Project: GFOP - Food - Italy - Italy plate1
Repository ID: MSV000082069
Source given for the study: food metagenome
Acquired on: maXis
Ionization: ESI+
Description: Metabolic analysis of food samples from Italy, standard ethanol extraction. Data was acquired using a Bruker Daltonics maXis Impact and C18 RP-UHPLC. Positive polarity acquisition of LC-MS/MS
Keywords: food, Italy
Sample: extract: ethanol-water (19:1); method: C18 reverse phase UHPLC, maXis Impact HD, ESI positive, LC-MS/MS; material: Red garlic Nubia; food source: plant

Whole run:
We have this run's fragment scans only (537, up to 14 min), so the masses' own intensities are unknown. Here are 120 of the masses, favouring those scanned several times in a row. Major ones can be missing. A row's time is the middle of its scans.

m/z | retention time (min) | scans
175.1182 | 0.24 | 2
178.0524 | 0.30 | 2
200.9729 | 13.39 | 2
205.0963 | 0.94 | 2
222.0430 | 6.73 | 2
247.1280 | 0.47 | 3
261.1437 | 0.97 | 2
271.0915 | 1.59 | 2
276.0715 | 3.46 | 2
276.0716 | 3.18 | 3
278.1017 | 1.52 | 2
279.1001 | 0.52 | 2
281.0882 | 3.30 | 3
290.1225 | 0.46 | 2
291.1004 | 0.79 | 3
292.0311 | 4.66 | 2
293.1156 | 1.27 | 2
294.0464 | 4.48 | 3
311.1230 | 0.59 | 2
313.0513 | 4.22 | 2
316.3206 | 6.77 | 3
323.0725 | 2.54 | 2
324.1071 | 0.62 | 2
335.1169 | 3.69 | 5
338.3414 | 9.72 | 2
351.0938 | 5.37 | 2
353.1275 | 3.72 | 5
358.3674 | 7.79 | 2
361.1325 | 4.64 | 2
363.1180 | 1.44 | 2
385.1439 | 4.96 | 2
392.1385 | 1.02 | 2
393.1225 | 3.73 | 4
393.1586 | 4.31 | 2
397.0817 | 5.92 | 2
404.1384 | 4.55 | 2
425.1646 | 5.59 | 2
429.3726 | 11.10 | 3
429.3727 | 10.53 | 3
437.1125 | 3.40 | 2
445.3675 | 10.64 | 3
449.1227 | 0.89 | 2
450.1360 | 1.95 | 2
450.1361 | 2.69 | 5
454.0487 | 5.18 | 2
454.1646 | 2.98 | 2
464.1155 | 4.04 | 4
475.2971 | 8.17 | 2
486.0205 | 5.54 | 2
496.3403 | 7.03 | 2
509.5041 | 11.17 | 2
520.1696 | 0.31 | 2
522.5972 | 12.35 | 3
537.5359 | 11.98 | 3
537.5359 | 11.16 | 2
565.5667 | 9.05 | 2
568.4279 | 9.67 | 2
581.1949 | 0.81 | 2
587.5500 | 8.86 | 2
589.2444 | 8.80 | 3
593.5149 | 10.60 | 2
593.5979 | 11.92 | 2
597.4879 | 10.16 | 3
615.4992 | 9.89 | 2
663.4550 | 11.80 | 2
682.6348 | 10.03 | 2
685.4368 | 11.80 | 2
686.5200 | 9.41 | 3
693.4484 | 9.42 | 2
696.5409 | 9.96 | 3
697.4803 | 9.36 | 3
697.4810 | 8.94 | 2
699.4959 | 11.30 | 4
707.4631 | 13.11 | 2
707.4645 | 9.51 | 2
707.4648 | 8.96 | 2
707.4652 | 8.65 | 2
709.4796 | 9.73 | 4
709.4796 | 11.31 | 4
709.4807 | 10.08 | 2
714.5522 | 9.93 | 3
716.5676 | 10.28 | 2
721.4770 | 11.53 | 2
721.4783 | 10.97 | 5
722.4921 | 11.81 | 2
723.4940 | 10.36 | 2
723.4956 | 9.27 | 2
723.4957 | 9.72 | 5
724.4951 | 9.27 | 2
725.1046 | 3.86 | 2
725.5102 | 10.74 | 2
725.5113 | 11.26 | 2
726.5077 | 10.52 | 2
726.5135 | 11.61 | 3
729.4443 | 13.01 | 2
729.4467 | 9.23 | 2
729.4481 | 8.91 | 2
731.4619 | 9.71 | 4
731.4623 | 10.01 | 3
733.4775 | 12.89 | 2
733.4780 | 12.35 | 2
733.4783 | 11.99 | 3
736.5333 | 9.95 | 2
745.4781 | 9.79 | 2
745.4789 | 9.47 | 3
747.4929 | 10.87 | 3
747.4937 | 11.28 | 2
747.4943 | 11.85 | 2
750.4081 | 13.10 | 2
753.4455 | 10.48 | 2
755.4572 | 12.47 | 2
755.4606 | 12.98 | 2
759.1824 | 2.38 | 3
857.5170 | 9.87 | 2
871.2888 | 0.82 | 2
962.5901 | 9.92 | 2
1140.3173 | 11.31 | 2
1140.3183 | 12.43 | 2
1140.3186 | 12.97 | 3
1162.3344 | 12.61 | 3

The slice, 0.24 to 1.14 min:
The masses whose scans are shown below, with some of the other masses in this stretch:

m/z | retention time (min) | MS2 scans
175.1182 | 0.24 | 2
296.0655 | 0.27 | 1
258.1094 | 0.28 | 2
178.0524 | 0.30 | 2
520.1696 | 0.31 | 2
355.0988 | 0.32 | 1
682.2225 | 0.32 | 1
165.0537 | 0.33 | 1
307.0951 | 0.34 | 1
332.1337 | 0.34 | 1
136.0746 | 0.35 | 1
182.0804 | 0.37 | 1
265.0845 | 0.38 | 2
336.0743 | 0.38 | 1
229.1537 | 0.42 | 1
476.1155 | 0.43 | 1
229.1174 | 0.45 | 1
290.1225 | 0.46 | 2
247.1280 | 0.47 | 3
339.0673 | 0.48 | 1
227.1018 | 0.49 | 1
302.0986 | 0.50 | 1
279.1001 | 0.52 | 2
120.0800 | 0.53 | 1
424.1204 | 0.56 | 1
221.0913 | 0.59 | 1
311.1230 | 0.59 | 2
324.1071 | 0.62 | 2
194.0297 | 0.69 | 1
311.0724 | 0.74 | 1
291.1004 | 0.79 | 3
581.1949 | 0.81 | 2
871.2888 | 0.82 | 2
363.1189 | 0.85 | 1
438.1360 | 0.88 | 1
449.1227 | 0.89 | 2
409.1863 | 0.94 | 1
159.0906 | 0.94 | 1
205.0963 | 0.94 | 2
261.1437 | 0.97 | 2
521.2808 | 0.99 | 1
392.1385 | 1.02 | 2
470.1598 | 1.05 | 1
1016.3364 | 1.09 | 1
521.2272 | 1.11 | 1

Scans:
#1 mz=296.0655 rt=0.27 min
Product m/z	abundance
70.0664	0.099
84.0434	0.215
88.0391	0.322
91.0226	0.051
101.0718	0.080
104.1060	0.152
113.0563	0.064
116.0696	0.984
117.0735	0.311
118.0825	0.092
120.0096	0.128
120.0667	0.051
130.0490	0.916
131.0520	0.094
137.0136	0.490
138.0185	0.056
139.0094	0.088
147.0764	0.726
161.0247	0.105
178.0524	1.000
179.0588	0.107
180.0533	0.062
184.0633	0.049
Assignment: Ion formula C8H20KNO6P+; adduct and structure open. Estimated probability 0.95. Class: Glycerophospholipids. Another ion of the same compound would help confirm this.
Peak formulas, by exact mass:
- 84.0434 C4H6NO+
- 88.0391 C3H6NO2+
- 104.1060 C5H14NO+
- 116.0696 C5H10NO2+
- 130.0490 C5H8NO3+

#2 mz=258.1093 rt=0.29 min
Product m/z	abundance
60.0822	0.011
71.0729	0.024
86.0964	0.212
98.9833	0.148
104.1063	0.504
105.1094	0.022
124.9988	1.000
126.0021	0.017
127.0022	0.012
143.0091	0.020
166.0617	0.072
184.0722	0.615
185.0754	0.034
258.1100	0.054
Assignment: [M+H]+, C8H20NO6P, C[N+](C)(C)CCOP(=O)([O-])OCC(O)CO, Glycero-3-phosphocholine [level 2]. Class: Lipids and lipid-like molecules / Glycerophospholipids.
Peak formulas, by exact mass:
- 86.0964 C5H12N+
- 98.9833 H4O4P+
- 104.1063 C5H14NO+ choline
- 124.9988 C2H6O4P+
- 166.0617 C5H13NO3P+ (*P(=O)([O-])OCC[N+](C)(C)C)
- 184.0722 C5H15NO4P+ phosphocholine head group
- 258.1100 precursor

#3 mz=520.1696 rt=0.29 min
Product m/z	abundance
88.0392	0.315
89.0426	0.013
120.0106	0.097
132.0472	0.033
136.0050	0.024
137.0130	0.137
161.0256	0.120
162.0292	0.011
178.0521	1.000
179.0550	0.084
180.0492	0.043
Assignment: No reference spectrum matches. Formula: undetermined. Low-mass fragments fit 88.0392 C3H6NO2+.

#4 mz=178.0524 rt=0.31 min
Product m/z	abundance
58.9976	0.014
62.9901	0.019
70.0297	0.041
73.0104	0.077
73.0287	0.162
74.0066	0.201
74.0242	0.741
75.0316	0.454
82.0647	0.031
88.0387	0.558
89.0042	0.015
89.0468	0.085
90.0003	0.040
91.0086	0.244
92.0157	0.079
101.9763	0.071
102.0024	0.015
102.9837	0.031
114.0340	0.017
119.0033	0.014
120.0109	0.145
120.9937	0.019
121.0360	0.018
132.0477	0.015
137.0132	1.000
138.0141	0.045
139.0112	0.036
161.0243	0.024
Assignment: Formula C6H11NO3S, ion [M+H]+. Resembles 2-amino-3-prop-2-enylsulfinylpropanoic acid (O=C(O)C(N)CS(=O)CC=C) but not peak for peak; possibly an isomer. Class: Organic acids and derivatives / Carboxylic acids and derivatives.
Peak formulas, by exact mass:
- 73.0104 C3H5S+
- 73.0287 C3H5O2+
- 74.0242 C2H4NO2+
- 88.0387 C3H6NO2+
- 89.0042 C3H5OS+
- 90.0003 C2H4NOS+
- 92.0157 C2H6NOS+
- 120.0109 C3H6NO2S+
- 132.0477 C5H10NOS+

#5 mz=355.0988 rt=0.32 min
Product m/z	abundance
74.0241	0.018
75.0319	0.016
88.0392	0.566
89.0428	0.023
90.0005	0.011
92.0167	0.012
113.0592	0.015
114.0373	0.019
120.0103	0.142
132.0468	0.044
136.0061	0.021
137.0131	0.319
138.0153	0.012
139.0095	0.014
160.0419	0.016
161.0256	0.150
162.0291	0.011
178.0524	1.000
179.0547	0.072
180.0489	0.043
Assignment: Elutes with scan 4, and the two masses fit one molecule, C6H11NO3S, as [M+H]+ there and [2M+H]+ here. [2M+H]+ of C6H11NO3S; a weak lead is 2-amino-3-prop-2-enylsulfinylpropanoic acid, C=CC[S+]([O-])CC(N)C(=O)O or something close to it. Another ion of the same compound would help confirm this. Estimated probability 0.56.
Peak formulas, by exact mass:
- 88.0392 C3H6NO2+
- 120.0103 C3H6NO2S+
- 132.0468 C5H10NOS+
- 161.0256 C6H9O3S+
- 178.0524 C6H12NO3S+
- 180.0489 C5H10NO6+

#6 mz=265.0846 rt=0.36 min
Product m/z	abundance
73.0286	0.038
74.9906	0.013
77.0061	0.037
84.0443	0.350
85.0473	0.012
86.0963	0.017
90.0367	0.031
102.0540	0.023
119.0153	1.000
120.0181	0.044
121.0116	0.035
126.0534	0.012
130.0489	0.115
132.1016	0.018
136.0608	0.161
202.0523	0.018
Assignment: [M+H]+ of C9H16N2O5S, probably Glutamyl-S-methylcysteine, CSCC(NC(=O)CCC(N)C(=O)O)C(=O)O. Estimated probability 0.71. Class: Carboxylic acids and derivatives.
Peak formulas, by exact mass:
- 84.0443 C4H6NO+
- 119.0153 C4H7O2S+ (*C(CSC)C(=O)O)
- 130.0489 C5H8NO3+ (*C(=O)CCC(N)C(=O)O)
- 136.0608 C4H10NO4+
Chance of each structure for C9H16N2O5S [M+H]+:
- Glutamyl-S-methylcysteine, CSCC(NC(=O)CCC(N)C(=O)O)C(=O)O: 0.71
- other: 0.29

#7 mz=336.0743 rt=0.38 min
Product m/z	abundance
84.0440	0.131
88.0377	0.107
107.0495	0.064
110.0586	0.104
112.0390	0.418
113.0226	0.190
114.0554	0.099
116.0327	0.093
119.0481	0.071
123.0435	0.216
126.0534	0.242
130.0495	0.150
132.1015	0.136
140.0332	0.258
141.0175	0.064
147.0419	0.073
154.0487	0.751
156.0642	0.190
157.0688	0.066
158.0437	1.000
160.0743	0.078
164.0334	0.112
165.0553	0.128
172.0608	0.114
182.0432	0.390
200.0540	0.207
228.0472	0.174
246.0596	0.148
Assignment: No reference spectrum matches. Formula: undetermined. Low-mass fragments fit 140.0332 C6H6NO3+, 132.1015 C6H14NO2+, 130.0495 C5H8NO3+, 113.0226 C5H5O3+, 112.0390 C5H6NO2+, 107.0495 C7H7O+, 84.0440 C4H6NO+.

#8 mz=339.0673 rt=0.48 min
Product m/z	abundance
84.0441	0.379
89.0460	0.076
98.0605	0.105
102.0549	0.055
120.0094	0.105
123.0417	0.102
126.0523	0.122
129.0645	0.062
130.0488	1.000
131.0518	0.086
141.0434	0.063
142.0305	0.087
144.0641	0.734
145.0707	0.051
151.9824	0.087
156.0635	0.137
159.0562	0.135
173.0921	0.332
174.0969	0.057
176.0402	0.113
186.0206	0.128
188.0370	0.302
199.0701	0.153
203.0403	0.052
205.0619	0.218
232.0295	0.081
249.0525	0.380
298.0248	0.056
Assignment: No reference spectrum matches. Formula: undetermined. Low-mass fragments fit 144.0641 C6H10NO3+, 141.0434 C9H5N2+, 130.0488 C5H8NO3+, 129.0645 C5H9N2O2+, 102.0549 C4H8NO2+, 84.0441 C4H6NO+.

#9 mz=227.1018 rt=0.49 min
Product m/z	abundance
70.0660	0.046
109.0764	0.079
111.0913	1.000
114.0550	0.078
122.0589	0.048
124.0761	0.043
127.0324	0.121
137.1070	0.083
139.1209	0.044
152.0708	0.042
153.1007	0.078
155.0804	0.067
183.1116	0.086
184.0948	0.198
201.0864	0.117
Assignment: Likely formula C10H14N2O4 ([M+H]+, ion C10H15N2O4+). Estimated probability 0.78.
Peak formulas, by exact mass:
- 109.0764 C6H9N2+
- 111.0913 C6H11N2+
- 114.0550 C5H8NO2+
- 122.0589 C7H8NO+
- 124.0761 C7H10NO+
- 137.1070 C8H13N2+
- 152.0708 C8H10NO2+
- 153.1007 C8H13N2O+
- 155.0804 C7H11N2O2+
- 183.1116 C9H15N2O2+
- 201.0864 C8H13N2O4+

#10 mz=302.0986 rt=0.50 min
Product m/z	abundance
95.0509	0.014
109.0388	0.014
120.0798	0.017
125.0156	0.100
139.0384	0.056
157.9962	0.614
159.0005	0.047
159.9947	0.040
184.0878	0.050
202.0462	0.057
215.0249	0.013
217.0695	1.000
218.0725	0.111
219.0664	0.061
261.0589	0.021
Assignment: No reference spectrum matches. Formula candidates: C12H20N3O2S2+ 0.30. Low-mass fragments fit 139.0384 C7H7O3+.

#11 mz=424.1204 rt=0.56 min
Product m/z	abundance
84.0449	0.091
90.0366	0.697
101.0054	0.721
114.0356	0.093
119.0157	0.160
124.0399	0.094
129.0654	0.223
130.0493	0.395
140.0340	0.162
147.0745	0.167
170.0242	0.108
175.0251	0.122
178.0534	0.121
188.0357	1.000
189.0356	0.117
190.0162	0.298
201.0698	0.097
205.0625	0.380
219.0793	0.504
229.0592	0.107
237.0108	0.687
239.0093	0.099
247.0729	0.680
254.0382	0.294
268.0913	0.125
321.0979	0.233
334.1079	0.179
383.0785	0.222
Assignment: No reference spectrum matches. Formula: undetermined. Low-mass fragments fit 140.0340 C6H6NO3+, 130.0493 C5H8NO3+, 129.0654 C5H9N2O2+.

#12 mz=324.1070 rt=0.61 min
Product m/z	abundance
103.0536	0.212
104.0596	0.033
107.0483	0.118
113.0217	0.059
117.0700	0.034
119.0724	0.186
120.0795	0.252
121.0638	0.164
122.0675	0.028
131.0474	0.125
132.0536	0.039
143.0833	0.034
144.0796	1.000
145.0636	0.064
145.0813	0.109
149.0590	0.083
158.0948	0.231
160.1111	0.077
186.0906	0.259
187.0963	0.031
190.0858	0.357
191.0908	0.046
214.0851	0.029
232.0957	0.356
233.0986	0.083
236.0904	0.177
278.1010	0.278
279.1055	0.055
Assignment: Likely formula C15H17NO7 ([M+H]+, ion C15H18NO7+). Estimated probability 0.99. Class: Carboxylic acids and derivatives.
Peak formulas, by exact mass:
- 103.0536 C8H7+
- 107.0483 C7H7O+
- 119.0724 C8H9N+•
- 120.0795 C8H10N+
- 121.0638 C8H9O+
- 144.0796 C10H10N+
- 145.0636 C10H9O+
- 149.0590 C9H9O2+
- 158.0948 C11H12N+
- 160.1111 C11H14N+
- 186.0906 C12H12NO+
- 190.0858 C11H12NO2+
- 232.0957 C13H14NO3+
- 236.0904 C12H14NO4+
- 278.1010 C14H16NO5+

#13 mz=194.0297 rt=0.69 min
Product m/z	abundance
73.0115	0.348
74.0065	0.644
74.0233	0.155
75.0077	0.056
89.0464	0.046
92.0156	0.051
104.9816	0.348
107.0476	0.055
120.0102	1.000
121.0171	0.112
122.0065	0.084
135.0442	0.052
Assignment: Tentative composition C6H12NO2S2+. This spectrum alone may not be enough to confirm it. Estimated probability 0.84.
Peak formulas, by exact mass:
- 74.0065 C2H4NS+
- 74.0233 C2H4NO2+
- 92.0156 C2H6NOS+
- 104.9816 C3H5S2+
- 120.0102 C3H6NO2S+
Chance of each structure for C6H11NO2S2 [M+H]+:
- s-allylmercaptocysteine, C=CCSSCC(N)C(=O)O: 0.38
- C=C(C)SSCC(N)C(=O)O (in silico): 0.03
- other: 0.59

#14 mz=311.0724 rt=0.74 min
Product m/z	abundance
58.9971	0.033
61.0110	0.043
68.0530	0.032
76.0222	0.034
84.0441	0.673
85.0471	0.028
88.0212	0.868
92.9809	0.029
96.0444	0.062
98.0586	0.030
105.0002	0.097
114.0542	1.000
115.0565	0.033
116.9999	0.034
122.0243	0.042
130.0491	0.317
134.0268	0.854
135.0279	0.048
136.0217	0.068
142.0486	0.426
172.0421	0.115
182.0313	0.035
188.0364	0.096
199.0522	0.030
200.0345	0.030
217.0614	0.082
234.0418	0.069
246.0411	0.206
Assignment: Likely formula C10H18N2O5S2 ([M+H]+, ion C10H19N2O5S2+). Estimated probability 0.80.
Peak formulas, by exact mass:
- 61.0110 C2H5S+
- 84.0441 C4H6NO+
- 88.0212 C3H6NS+
- 96.0444 C5H6NO+
- 105.0002 C3H5O2S+
- 114.0542 C5H8NO2+
- 130.0491 C5H8NO3+
- 134.0268 C4H8NO2S+
- 136.0217 C7H6NS+
- 142.0486 C6H8NO3+
- 172.0421 C7H10NO2S+
- 188.0364 C7H10NO3S+
- 234.0418 C8H12NO5S+
- 246.0411 C9H12NO5S+
Chance of each structure for C10H18N2O5S2 [M+H]+:
- CSCSCC(NC(=O)CCC(N)C(=O)O)C(=O)O (in silico): 0.22
- other: 0.78

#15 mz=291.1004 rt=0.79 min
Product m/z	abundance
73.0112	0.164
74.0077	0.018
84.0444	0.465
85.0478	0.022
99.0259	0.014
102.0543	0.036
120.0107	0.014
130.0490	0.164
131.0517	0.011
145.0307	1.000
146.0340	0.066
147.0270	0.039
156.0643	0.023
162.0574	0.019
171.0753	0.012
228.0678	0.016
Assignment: [M+H]+ of Glutamyl-S-allylcysteine (C11H18N2O5S); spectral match. C=CCSCC(NC(=O)CCC(N)C(=O)O)C(=O)O. Compound class: Organic acids and derivatives / Carboxylic acids and derivatives.
Peak formulas, by exact mass:
- 73.0112 C3H5S+
- 84.0444 C4H6NO+
- 99.0259 C5H7S+
- 120.0107 C3H6NO2S+
- 130.0490 C5H8NO3+ (*C(=O)CCC(N)C(=O)O)
- 145.0307 C6H9O2S+ (*C(CSCC=C)C(=O)O)
- 156.0643 C7H10NO3+
- 162.0574 C6H12NO2S+ (*NC(CSCC=C)C(=O)O)
- 228.0678 C10H14NO3S+

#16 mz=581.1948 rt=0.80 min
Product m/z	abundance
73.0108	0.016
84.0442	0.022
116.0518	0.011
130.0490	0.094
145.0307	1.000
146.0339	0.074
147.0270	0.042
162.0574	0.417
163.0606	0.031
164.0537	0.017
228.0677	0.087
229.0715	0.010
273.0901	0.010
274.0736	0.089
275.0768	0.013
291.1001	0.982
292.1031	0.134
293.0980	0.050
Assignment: Comes out with scan 15, and together they fit one molecule, C11H18N2O5S, as [M+H]+ there and [2M+H]+ here. The ion is then C22H37N4O10S2+.
Peak formulas, by exact mass:
- 130.0490 C5H8NO3+
- 145.0307 C6H9O2S+
- 162.0574 C6H12NO2S+
- 228.0677 C10H14NO3S+
- 274.0736 C11H16NO5S+

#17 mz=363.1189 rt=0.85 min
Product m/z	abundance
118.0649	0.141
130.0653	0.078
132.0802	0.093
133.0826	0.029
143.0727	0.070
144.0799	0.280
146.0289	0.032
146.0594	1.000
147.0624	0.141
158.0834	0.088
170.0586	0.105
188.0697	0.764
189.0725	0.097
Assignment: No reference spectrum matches. Formula: undetermined. Low-mass fragments fit 144.0799 C10H10N+, 132.0802 C9H10N+, 130.0653 C9H8N+, 118.0649 C8H8N+.

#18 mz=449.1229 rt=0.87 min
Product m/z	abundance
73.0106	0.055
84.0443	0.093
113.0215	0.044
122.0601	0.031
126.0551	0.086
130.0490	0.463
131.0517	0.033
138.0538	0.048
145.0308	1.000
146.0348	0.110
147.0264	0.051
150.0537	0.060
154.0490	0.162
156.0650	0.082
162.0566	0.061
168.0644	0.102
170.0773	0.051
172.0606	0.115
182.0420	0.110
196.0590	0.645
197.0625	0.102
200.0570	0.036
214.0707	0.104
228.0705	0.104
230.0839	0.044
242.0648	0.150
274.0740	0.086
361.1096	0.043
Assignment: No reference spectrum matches. Formula: undetermined. Low-mass fragments fit 156.0650 C7H10NO3+, 130.0490 C5H8NO3+, 126.0551 C6H8NO2+, 84.0443 C4H6NO+.

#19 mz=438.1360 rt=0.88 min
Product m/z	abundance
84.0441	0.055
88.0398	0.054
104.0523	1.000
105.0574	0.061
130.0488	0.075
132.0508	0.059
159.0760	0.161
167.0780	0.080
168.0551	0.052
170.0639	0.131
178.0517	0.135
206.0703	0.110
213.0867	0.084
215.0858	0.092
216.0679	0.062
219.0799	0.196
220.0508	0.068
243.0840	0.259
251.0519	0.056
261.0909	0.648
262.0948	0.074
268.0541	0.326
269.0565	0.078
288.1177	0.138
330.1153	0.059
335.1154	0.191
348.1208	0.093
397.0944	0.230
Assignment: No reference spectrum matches. Formula: undetermined. Low-mass fragments fit 130.0488 C5H8NO3+, 84.0441 C4H6NO+.

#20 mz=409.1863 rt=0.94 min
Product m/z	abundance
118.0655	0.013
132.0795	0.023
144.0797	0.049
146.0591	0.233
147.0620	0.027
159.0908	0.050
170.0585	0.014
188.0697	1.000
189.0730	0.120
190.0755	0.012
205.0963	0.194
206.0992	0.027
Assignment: Ion formula C22H25N4O4+; adduct and structure open. Estimated probability 0.99. Class: Indoles and derivatives.
Peak formulas, by exact mass:
- 144.0797 C10H10N+
- 146.0591 C9H8NO+
- 159.0908 C10H11N2+
- 188.0697 C11H10NO2+
- 205.0963 C11H13N2O2+

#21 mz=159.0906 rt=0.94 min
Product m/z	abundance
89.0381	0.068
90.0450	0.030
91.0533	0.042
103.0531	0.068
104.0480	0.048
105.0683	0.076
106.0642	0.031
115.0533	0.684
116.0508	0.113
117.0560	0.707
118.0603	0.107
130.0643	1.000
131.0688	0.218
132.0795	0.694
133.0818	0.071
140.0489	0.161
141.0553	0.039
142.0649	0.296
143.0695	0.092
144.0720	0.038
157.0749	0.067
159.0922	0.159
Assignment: Ion formula C10H11N2+; adduct and structure open. Estimated probability 1.00. Class: Indoles and derivatives.
Peak formulas, by exact mass:
- 89.0381 C7H5+
- 91.0533 C7H7+
- 103.0531 C8H7+
- 104.0480 C7H6N+
- 115.0533 C9H7+
- 117.0560 C8H7N+•
- 130.0643 C9H8N+
- 132.0795 C9H10N+
- 142.0649 C10H8N+
- 159.0922 precursor

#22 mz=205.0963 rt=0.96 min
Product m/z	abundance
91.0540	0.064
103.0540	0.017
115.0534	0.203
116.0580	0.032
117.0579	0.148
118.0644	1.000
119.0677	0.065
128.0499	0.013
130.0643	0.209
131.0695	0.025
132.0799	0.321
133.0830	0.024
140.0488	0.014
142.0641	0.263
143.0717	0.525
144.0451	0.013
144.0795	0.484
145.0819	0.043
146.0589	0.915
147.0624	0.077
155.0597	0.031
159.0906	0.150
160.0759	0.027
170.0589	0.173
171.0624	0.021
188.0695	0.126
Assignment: Tryptophan, C11H12N2O2, [M+H]+, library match (level 2). SMILES NC(Cc1c[nH]c2ccccc12)C(=O)O. (Indoles and derivatives).
Peak formulas, by exact mass:
- 91.0540 C7H7+
- 115.0534 C9H7+
- 118.0644 C8H8N+ (*c1c[nH]c2ccccc12)
- 130.0643 C9H8N+ indolylmethyl (quinolinium)
- 132.0799 C9H10N+ (*Cc1c[nH]c2ccccc12)
- 142.0641 C10H8N+
- 143.0717 C10H9N+•
- 144.0795 C10H10N+
- 146.0589 C9H8NO+
- 159.0906 C10H11N2+ tryptophan immonium
- 170.0589 C11H8NO+
- 188.0695 C11H10NO2+

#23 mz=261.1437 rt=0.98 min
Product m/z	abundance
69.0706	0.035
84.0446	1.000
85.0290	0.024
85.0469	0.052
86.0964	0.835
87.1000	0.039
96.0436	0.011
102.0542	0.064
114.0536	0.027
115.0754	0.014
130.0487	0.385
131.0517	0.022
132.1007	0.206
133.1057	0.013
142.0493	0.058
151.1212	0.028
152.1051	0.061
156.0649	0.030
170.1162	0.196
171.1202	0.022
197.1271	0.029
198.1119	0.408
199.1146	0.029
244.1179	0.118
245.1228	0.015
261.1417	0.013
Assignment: Level 2: gamma-Glutamylleucine | C11H20N2O5 | [M+H]+ | CC(C)CC(NC(=O)CCC(N)C(=O)O)C(=O)O Stereochemistry is not determined. Class: Organic acids and derivatives / Carboxylic acids and derivatives.
Peak formulas, by exact mass:
- 84.0446 C4H6NO+
- 86.0964 C5H12N+
- 114.0536 C5H8NO2+
- 130.0487 C5H8NO3+
- 132.1007 C6H14NO2+
- 142.0493 C6H8NO3+
- 170.1162 C9H16NO2+
- 197.1271 C10H17N2O2+
- 198.1119 C10H16NO3+
- 261.1417 precursor

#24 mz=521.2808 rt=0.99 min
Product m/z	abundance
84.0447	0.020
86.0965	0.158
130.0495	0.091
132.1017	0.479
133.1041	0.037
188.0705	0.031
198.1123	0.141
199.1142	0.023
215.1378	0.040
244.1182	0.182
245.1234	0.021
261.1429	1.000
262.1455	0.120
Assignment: Appears at about the same time as scan 23, and the two masses fit one molecule, C11H20N2O5, as [M+H]+ there and [2M+H]+ here. The ion is then C22H41N4O10+.
Peak formulas, by exact mass:
- 86.0965 C5H12N+
- 130.0495 C5H8NO3+
- 132.1017 C6H14NO2+
- 198.1123 C10H16NO3+
- 215.1378 C10H19N2O3+
- 244.1182 C14H16N2O2+•
- 261.1429 C11H21N2O5+

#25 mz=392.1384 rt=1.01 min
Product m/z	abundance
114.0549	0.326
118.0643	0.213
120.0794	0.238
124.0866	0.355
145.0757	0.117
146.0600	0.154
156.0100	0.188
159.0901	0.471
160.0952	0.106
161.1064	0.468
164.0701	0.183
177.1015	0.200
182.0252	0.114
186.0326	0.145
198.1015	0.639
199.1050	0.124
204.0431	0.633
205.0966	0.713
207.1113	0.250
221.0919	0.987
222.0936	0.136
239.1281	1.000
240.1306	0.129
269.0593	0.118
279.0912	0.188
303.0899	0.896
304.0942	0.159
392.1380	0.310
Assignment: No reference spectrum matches. Formula candidates: C17H22N5O4S+ 0.11. Low-mass fragments fit 161.1064 C10H13N2+, 159.0901 C10H11N2+, 145.0757 C9H9N2+, 120.0794 C8H10N+, 118.0643 C8H8N+, 114.0549 C5H8NO2+.

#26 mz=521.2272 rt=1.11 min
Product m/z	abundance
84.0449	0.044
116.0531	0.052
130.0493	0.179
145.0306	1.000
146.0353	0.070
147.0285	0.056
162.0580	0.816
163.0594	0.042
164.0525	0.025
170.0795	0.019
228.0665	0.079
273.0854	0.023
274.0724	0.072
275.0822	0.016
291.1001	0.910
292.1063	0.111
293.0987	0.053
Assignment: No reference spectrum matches. Formula candidates: C24H38N2NaO7S+ 0.11. Low-mass fragments fit 130.0493 C5H8NO3+.

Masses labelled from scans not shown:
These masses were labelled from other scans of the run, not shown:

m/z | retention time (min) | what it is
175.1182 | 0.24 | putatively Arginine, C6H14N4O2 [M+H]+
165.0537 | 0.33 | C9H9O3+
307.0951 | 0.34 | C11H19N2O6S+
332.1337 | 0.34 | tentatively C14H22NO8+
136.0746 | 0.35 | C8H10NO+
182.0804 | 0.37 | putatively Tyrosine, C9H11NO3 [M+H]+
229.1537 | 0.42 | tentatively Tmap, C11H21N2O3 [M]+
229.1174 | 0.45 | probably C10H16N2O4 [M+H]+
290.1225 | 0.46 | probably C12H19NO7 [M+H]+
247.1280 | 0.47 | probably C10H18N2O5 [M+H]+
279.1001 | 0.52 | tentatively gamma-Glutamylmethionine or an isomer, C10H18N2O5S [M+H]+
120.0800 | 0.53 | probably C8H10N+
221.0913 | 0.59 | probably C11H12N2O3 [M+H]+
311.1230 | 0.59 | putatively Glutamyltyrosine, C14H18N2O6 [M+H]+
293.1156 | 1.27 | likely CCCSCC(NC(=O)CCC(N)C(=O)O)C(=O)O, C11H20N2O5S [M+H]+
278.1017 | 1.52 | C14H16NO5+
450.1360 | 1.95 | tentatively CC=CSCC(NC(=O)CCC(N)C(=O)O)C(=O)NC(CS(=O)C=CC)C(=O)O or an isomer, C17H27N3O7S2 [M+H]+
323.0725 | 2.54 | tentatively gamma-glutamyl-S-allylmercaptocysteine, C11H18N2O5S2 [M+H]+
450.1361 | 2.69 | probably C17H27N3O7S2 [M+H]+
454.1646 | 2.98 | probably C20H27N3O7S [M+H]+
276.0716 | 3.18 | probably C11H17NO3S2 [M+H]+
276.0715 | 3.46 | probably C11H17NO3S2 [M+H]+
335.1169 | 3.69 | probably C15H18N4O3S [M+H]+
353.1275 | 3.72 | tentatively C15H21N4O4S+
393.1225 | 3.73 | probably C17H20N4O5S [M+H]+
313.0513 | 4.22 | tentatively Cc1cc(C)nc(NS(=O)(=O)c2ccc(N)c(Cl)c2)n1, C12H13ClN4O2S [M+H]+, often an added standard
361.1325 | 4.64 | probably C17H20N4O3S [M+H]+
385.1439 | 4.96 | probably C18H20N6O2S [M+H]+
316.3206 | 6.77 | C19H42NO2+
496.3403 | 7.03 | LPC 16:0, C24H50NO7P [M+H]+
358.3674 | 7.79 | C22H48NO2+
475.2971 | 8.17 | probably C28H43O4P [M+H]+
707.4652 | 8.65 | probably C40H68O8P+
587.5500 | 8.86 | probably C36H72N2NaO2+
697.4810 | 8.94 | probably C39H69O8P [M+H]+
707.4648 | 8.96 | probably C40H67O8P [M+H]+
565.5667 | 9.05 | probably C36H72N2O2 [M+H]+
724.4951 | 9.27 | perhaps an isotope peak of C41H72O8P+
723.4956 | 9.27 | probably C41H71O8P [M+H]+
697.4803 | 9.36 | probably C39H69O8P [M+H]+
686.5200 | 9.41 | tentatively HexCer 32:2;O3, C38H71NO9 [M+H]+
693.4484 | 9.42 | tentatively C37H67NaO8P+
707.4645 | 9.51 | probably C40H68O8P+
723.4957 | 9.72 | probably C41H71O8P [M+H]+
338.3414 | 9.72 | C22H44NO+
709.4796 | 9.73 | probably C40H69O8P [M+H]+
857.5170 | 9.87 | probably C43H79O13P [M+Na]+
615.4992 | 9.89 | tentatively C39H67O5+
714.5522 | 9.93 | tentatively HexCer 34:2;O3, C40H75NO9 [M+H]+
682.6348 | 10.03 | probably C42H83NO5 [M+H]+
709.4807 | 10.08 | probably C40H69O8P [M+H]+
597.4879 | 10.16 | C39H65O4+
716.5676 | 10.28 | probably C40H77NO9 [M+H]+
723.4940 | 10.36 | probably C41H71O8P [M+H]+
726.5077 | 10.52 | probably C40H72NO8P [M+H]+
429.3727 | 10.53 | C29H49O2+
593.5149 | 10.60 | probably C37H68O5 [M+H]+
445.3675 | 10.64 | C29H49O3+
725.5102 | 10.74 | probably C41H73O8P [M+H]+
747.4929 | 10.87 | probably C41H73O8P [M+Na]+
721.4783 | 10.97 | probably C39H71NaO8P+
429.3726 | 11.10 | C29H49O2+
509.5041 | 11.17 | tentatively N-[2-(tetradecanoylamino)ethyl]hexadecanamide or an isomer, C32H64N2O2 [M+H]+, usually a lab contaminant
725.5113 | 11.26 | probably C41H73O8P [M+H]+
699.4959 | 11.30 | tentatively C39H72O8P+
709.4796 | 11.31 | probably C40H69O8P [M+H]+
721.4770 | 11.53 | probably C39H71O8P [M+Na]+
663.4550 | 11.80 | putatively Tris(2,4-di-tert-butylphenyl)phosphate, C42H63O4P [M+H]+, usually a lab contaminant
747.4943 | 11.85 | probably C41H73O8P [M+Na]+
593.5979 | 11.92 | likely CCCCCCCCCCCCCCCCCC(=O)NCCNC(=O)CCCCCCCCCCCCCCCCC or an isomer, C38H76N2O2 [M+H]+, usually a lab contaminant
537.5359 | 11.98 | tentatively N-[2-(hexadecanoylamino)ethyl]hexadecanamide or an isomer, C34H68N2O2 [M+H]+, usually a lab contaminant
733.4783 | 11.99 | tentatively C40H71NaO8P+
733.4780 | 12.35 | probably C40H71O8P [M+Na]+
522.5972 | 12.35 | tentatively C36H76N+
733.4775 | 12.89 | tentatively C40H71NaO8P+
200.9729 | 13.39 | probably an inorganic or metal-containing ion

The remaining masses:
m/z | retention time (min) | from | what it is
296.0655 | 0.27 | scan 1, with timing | probably [M+K]+ of the molecule that gives 258.1094 (putatively Glycero-3-phosphocholine)
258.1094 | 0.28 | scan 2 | putatively Glycero-3-phosphocholine, C8H20NO6P [M+H]+
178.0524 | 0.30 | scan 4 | tentatively 2-amino-3-prop-2-enylsulfinylpropanoic acid or an isomer, C6H11NO3S [M+H]+
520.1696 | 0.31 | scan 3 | unknown
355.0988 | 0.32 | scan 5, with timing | probably [2M+H]+ of the molecule that gives 178.0524 (tentatively 2-amino-3-prop-2-enylsulfinylpropanoic acid or an isomer)
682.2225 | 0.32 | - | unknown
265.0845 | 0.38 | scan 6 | likely Glutamyl-S-methylcysteine, C9H16N2O5S [M+H]+
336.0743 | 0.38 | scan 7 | unknown
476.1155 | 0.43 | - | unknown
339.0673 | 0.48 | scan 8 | unknown
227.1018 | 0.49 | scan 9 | probably C10H14N2O4 [M+H]+
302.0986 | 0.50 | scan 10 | unknown
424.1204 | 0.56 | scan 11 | unknown
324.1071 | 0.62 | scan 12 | probably C15H17NO7 [M+H]+
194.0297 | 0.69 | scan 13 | tentatively C6H12NO2S2+
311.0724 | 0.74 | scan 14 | probably C10H18N2O5S2 [M+H]+
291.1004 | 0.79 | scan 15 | putatively Glutamyl-S-allylcysteine, C11H18N2O5S [M+H]+
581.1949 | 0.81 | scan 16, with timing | probably [2M+H]+ of the molecule that gives 291.1004 (putatively Glutamyl-S-allylcysteine)
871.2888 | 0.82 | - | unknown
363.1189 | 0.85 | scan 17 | unknown
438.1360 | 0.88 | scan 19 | unknown
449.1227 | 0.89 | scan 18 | unknown
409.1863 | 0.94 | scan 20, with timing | probably [2M+H]+ of the molecule that gives 205.0963 (putatively Tryptophan)
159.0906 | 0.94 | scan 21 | C10H11N2+
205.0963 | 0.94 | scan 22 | putatively Tryptophan, C11H12N2O2 [M+H]+
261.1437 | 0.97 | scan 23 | putatively gamma-Glutamylleucine or an isomer, C11H20N2O5 [M+H]+
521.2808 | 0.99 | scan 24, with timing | probably [2M+H]+ of the molecule that gives 261.1437 (putatively gamma-Glutamylleucine or an isomer)
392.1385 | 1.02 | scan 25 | unknown
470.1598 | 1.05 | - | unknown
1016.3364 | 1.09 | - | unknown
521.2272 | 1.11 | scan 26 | unknown
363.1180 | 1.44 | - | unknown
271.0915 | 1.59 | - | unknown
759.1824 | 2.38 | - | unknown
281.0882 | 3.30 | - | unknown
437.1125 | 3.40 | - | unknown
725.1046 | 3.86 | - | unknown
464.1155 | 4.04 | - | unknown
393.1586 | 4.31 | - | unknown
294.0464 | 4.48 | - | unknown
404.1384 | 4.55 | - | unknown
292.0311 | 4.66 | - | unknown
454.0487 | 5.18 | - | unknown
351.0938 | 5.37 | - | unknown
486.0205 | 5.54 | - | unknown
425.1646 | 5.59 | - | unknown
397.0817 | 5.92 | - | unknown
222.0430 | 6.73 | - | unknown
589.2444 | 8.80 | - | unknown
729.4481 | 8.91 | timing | probably [M+Na]+ of the molecule that gives 707.4648 (C40H67O8P)
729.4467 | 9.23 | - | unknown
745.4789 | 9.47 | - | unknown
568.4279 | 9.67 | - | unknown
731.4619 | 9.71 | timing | probably [M+Na]+ of the molecule that gives 709.4796 (C40H69O8P)
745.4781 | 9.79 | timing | probably [M+Na]+ of the molecule that gives 723.4957 (C41H71O8P)
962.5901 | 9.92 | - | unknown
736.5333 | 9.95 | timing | probably [M+Na]+ of the molecule that gives 714.5522 (tentatively HexCer 34:2;O3)
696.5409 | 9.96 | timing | probably [M+H-H2O]+ of the molecule that gives 714.5522 (tentatively HexCer 34:2;O3)
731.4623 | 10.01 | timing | probably [M+Na]+ of the molecule that gives 709.4807 (C40H69O8P)
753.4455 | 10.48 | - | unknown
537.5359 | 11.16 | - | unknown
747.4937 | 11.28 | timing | probably [M+Na]+ of the molecule that gives 725.5113 (C41H73O8P)
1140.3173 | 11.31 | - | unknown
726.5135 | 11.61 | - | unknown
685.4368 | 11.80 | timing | probably [M+Na]+ of the molecule that gives 663.4550 (putatively Tris(2,4-di-tert-butylphenyl)phosphate), usually a lab contaminant
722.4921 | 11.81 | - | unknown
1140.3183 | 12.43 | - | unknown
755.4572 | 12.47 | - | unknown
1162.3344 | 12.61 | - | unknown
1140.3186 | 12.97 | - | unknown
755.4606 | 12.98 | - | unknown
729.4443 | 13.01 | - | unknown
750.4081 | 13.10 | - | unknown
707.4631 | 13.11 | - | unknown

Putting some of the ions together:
- At 0.28 min, 2 masses probably come from one molecule, putatively Glycero-3-phosphocholine (C8H20NO6P): 258.1094 [M+H]+ and 296.0655 [M+K]+.
- At 0.30 min, 2 masses probably come from one molecule, tentatively 2-amino-3-prop-2-enylsulfinylpropanoic acid or an isomer (C6H11NO3S): 178.0524 [M+H]+ and 355.0988 [2M+H]+.
- At 0.79 min, 2 masses probably come from one molecule, putatively Glutamyl-S-allylcysteine (C11H18N2O5S): 291.1004 [M+H]+ and 581.1949 [2M+H]+.
- At 0.94 min, 2 masses probably come from one molecule, putatively Tryptophan (C11H12N2O2): 205.0963 [M+H]+ and 409.1863 [2M+H]+.
- At 0.97 min, 2 masses probably come from one molecule, putatively gamma-Glutamylleucine or an isomer (C11H20N2O5): 261.1437 [M+H]+ and 521.2808 [2M+H]+.
- At 8.96 min, 2 masses probably come from one molecule, C40H67O8P: 707.4648 [M+H]+ and 729.4481 [M+Na]+.
- At 9.72 min, 2 masses probably come from one molecule, C41H71O8P: 723.4957 [M+H]+ and 745.4781 [M+Na]+.
- At 9.73 min, 2 masses probably come from one molecule, C40H69O8P: 709.4796 [M+H]+ and 731.4619 [M+Na]+.
- At 9.93 min, 3 masses probably come from one molecule, tentatively HexCer 34:2;O3 (C40H75NO9): 714.5522 [M+H]+, 736.5333 [M+Na]+ and 696.5409 [M+H-H2O]+.
- At 10.08 min, 2 masses probably come from one molecule, C40H69O8P: 709.4807 [M+H]+ and 731.4623 [M+Na]+.
- At 11.26 min, 2 masses probably come from one molecule, C41H73O8P: 725.5113 [M+H]+ and 747.4937 [M+Na]+.
- At 11.80 min, 2 masses probably come from one molecule, putatively Tris(2,4-di-tert-butylphenyl)phosphate (C42H63O4P), usually a lab contaminant: 663.4550 [M+H]+ and 685.4368 [M+Na]+.